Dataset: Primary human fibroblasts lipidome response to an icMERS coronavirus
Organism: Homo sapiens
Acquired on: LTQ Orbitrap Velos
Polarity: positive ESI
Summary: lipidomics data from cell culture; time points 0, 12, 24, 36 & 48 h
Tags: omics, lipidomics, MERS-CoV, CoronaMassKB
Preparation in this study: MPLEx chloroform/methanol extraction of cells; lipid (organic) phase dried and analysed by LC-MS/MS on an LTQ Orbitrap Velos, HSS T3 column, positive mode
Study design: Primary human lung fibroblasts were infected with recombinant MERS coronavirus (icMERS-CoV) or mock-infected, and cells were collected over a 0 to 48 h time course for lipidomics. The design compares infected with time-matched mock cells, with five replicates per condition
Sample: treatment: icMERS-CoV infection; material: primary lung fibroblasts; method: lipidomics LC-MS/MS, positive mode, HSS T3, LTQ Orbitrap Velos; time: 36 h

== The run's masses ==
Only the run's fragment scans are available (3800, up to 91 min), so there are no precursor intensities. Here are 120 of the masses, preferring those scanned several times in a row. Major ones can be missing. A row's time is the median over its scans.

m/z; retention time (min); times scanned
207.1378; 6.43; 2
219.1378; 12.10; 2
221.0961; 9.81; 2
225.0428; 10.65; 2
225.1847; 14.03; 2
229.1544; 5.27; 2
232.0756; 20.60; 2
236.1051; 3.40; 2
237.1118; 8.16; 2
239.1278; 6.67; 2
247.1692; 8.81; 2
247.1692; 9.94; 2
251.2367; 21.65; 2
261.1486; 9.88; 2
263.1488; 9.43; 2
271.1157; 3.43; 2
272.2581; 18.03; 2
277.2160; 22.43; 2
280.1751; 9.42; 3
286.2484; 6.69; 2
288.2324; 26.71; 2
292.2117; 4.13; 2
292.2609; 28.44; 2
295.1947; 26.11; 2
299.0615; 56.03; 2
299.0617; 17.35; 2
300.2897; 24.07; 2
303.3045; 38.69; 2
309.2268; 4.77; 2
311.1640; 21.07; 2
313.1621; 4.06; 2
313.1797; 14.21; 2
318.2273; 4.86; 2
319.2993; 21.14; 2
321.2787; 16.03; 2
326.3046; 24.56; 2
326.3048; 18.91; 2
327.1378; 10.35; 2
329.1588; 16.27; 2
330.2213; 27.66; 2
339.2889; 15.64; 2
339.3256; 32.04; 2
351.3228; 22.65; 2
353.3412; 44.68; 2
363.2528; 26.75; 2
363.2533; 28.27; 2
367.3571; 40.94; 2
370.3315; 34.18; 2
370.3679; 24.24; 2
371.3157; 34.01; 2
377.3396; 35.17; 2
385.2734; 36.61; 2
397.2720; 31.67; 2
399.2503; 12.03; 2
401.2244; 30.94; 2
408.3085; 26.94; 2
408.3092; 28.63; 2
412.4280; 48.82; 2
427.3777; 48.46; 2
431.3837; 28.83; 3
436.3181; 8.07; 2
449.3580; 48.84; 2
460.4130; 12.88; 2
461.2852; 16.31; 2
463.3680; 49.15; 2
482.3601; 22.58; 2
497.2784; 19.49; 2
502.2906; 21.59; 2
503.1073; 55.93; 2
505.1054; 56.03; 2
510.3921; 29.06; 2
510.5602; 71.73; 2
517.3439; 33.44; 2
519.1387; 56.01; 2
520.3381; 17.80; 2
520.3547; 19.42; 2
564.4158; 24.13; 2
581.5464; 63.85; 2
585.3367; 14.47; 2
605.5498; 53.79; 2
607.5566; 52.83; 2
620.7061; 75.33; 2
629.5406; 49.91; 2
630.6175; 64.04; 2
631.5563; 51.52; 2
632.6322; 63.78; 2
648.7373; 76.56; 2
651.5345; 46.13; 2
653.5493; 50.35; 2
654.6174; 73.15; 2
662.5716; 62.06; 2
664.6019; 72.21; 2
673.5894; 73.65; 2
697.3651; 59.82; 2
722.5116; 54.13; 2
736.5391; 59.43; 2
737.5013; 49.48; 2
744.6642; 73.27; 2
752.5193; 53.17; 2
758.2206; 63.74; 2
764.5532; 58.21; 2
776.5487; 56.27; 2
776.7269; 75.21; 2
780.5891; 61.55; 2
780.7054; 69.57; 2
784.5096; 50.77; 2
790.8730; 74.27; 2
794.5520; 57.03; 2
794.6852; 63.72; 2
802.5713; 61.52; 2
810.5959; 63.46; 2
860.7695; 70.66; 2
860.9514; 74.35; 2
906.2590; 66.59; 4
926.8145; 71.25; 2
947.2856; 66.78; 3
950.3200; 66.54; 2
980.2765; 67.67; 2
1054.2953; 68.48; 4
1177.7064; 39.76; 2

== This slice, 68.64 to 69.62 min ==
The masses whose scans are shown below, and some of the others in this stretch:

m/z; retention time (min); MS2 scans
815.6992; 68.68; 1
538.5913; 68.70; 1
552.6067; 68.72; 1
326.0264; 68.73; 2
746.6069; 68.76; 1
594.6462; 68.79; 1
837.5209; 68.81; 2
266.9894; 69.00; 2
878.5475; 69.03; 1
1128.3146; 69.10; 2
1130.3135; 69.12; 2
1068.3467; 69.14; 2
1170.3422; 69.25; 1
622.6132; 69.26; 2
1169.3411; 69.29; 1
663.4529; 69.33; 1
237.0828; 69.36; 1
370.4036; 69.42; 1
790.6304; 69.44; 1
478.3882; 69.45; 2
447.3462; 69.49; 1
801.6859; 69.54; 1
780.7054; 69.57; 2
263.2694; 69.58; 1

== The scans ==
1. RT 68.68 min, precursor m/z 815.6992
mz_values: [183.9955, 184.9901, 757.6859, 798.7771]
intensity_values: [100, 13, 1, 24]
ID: Ion formula C47H96N2O6P+; adduct and structure open. This ion alone may not settle the call.

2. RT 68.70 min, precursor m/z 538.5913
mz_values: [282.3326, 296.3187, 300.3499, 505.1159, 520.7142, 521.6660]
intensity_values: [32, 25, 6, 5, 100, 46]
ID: Reads as inorganic or metal-containing ion.

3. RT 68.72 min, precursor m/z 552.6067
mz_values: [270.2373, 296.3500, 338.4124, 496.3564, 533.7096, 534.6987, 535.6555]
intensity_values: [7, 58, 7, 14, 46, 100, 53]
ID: Reads as inorganic or metal-containing ion. This scan alone may not settle the call.

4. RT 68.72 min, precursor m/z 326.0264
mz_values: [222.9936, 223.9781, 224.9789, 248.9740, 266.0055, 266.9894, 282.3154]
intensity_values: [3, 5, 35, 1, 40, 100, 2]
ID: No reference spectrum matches. Tentative formulas, best first: C14H7F3NO5+, score 0.30. Losses from the precursor: C2H4O2 to 266.0055.

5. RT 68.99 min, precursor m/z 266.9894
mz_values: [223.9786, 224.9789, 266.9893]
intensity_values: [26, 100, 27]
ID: Reads as inorganic or metal-containing ion.

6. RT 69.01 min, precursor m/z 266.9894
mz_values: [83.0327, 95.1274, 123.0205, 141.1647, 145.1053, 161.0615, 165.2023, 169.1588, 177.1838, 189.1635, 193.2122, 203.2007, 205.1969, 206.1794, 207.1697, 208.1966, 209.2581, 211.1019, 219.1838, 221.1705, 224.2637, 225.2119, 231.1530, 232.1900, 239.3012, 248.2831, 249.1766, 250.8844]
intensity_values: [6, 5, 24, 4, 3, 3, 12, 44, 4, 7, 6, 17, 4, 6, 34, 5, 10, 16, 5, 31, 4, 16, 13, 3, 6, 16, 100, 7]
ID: Reads as inorganic or metal-containing ion. This scan alone may not settle the call.

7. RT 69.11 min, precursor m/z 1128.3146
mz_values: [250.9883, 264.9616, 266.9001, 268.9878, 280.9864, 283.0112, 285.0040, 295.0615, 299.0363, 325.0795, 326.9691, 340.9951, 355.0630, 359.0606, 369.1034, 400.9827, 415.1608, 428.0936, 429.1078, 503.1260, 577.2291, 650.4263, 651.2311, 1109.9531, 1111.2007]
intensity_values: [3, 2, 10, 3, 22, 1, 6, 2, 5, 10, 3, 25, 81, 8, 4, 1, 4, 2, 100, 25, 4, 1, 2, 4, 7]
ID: Reads as siloxane background ion. This scan alone may not settle the call.

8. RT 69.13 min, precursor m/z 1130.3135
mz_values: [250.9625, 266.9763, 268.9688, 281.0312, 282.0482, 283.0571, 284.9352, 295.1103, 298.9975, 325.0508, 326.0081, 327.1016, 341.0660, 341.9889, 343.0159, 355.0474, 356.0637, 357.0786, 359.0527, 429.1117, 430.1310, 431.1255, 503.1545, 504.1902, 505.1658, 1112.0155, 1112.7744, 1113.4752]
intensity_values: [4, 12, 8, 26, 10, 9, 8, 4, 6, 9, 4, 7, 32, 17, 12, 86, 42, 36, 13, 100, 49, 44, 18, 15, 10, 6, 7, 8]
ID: Reads as siloxane background ion. This scan alone may not settle the call.

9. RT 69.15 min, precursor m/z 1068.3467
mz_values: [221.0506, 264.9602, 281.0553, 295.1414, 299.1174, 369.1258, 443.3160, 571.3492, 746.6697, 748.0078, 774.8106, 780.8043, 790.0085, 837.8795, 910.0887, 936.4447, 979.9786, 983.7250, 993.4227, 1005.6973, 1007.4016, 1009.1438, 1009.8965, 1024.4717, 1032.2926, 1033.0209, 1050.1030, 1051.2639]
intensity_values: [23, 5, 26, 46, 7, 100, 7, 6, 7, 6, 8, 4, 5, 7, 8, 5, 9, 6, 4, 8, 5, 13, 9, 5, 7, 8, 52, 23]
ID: Reads as siloxane background ion. This scan alone may not settle the call.

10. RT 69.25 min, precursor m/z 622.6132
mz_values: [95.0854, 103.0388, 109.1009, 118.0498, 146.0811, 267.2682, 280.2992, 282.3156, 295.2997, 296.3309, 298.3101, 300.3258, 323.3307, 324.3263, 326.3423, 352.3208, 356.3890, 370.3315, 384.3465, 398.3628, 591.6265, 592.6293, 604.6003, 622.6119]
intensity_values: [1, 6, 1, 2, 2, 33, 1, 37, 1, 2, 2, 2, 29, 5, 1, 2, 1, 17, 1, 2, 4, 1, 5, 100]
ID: Best ion formula, uncertain: C40H80NO3+. This scan alone may not settle the call.
Peaks:
103.0388 = C4H7O3+
118.0498 = C4H8NO3+
146.0811 = C6H12NO3+
267.2682 = C18H35O+
282.3156 = C19H40N+
296.3309 = C20H42N+
298.3101 = C19H40NO+
300.3258 = C19H42NO+
323.3307 = C22H43O+
324.3263 = C21H42NO+
352.3208 = C22H42NO2+
370.3315 = C22H44NO3+
398.3628 = C24H48NO3+
604.6003 = C40H78NO2+ (loss of H2O)
622.6119 = precursor

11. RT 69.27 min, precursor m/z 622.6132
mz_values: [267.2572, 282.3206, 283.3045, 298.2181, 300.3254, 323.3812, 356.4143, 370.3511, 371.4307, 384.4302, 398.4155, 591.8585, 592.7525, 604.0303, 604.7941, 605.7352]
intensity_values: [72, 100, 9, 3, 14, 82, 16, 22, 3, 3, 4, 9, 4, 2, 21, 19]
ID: Best ion formula, uncertain: C40H80NO3+. This scan alone may not settle the call.

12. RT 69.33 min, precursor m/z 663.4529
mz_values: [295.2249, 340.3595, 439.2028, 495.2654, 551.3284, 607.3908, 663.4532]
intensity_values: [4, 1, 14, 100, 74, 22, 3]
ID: Likely Tris(2,4-di-tert-butylphenyl)phosphate, CC(C)(C)c1ccc(OP(=O)(Oc2ccc(C(C)(C)C)cc2C(C)(C)C)Oc2ccc(C(C)(C)C)cc2C(C)(C)C)c(C(C)(C)C)c1 (C42H63O4P, [M+H]+). Likely class: Organic phosphoric acids and derivatives.
Peaks:
439.2028 = C26H32O4P+
495.2654 = C30H40O4P+
551.3284 = C34H48O4P+
607.3908 = C38H56O4P+ (loss of C4H8)
663.4532 = precursor
Ranked candidates for C42H63O4P [M+H]+:
Tris(2,4-di-tert-butylphenyl)phosphate, CC(C)(C)c1ccc(OP(=O)(Oc2ccc(C(C)(C)C)cc2C(C)(C)C)Oc2ccc(C(C)(C)C)cc2C(C)(C)C)c(C(C)(C)C)c1: 0.80
tris(3,5-ditert-butylphenyl) phosphate, CC(C)(C)c1cc(OP(=O)(Oc2cc(C(C)(C)C)cc(C(C)(C)C)c2)Oc2cc(C(C)(C)C)cc(C(C)(C)C)c2)cc(C(C)(C)C)c1: 0.04
other: 0.16

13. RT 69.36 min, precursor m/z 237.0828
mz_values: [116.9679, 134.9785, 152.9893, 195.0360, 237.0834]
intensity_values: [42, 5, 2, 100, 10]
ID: Reads as inorganic or metal-containing ion.

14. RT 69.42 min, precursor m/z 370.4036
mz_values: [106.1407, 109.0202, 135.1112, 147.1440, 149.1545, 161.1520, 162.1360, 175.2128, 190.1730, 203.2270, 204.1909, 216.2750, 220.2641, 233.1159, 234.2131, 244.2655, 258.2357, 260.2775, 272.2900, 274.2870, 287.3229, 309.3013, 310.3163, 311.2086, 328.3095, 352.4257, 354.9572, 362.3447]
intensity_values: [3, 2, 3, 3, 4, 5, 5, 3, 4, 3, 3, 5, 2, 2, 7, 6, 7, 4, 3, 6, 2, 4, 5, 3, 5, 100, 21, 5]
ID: Best ion formula, uncertain: C24H52NO+. This scan alone may not settle the call.

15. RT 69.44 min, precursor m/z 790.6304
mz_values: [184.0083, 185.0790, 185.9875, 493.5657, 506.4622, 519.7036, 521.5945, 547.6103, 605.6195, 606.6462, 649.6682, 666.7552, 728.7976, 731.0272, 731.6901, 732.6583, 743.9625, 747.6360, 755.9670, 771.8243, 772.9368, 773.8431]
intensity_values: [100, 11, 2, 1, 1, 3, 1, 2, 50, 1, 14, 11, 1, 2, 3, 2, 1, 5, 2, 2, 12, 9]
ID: Best ion formula, uncertain: C44H89NO8P+.

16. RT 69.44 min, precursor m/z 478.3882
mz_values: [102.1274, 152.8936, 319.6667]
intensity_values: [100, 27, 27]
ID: Best ion formula, uncertain: C29H52NO4+. Likely class: Steroids and steroid derivatives.
Peaks:
102.1274 = C6H16N+

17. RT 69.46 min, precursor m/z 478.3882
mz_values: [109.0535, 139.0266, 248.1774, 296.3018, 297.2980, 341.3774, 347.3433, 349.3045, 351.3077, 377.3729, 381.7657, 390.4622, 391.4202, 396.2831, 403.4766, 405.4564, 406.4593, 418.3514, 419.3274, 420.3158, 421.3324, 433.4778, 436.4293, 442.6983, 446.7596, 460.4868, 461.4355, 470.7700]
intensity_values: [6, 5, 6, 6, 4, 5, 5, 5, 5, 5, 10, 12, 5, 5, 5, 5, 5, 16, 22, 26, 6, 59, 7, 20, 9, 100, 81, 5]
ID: Best ion formula, uncertain: C29H52NO4+. This scan alone may not settle the call. Much of the strong signal is not assigned to this ion.

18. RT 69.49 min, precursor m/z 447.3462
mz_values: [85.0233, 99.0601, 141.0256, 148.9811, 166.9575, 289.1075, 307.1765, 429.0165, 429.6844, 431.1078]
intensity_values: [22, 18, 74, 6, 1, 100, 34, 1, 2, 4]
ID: Best ion formula, uncertain: C28H47O4+. This scan alone may not settle the call. Much of the strong signal is not assigned to this ion.

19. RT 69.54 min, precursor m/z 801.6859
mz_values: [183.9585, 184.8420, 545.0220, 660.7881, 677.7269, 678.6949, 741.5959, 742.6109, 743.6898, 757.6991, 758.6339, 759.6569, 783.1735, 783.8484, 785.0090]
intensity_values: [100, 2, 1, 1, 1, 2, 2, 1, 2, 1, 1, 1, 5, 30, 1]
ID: Best ion formula, uncertain: C46H94N2O6P+. This scan alone may not settle the call. Much of the strong signal is not assigned to this ion.

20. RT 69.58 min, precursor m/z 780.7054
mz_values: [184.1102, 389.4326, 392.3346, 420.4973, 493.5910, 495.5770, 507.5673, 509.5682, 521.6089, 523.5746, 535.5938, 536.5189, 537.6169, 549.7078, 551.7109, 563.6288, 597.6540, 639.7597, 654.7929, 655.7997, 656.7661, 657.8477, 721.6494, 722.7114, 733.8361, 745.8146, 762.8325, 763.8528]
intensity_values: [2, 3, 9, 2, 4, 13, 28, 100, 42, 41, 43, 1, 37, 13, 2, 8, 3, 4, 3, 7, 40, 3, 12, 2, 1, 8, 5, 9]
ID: Ion formula C48H94NO6+; adduct and structure open. This scan alone may not settle the call.

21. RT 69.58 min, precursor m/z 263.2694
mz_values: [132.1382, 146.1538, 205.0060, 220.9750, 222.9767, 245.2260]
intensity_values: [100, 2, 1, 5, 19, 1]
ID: Best ion formula, uncertain: C14H35N2O2+.
Peaks:
132.1382 = C7H18NO+

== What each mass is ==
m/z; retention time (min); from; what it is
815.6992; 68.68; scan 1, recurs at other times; probably C47H96N2O6P+ (perhaps background, or a peak's tail)
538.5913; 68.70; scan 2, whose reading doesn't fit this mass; not assigned
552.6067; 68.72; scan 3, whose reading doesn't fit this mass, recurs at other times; not assigned (perhaps background, or a peak's tail)
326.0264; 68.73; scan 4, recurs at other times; not assigned (perhaps background, or a peak's tail)
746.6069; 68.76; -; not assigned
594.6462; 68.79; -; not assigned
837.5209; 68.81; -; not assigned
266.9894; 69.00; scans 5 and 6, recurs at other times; probably an inorganic or metal-containing ion (perhaps background, or a peak's tail)
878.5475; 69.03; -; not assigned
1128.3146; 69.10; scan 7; probably a siloxane background ion
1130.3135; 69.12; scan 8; probably a siloxane background ion
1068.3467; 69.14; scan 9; probably a siloxane background ion
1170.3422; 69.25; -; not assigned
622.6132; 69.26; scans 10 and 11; tentatively C40H80NO3+
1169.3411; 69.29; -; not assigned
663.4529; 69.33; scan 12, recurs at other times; likely Tris(2,4-di-tert-butylphenyl)phosphate, C42H63O4P [M+H]+, usually a lab contaminant (perhaps background, or a peak's tail)
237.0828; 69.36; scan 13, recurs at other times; probably an inorganic or metal-containing ion (perhaps background, or a peak's tail)
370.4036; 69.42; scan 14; tentatively C24H52NO+
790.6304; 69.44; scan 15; tentatively C44H89NO8P+
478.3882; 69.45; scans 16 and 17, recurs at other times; tentatively C29H52NO4+ (perhaps background, or a peak's tail)
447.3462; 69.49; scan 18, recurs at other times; tentatively C28H47O4+ (the spectrum may be mixed) (perhaps background, or a peak's tail)
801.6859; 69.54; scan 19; tentatively C46H94N2O6P+ (the spectrum may be mixed)
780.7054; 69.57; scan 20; probably C48H94NO6+
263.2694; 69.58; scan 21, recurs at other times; tentatively C14H35N2O2+ (perhaps background, or a peak's tail)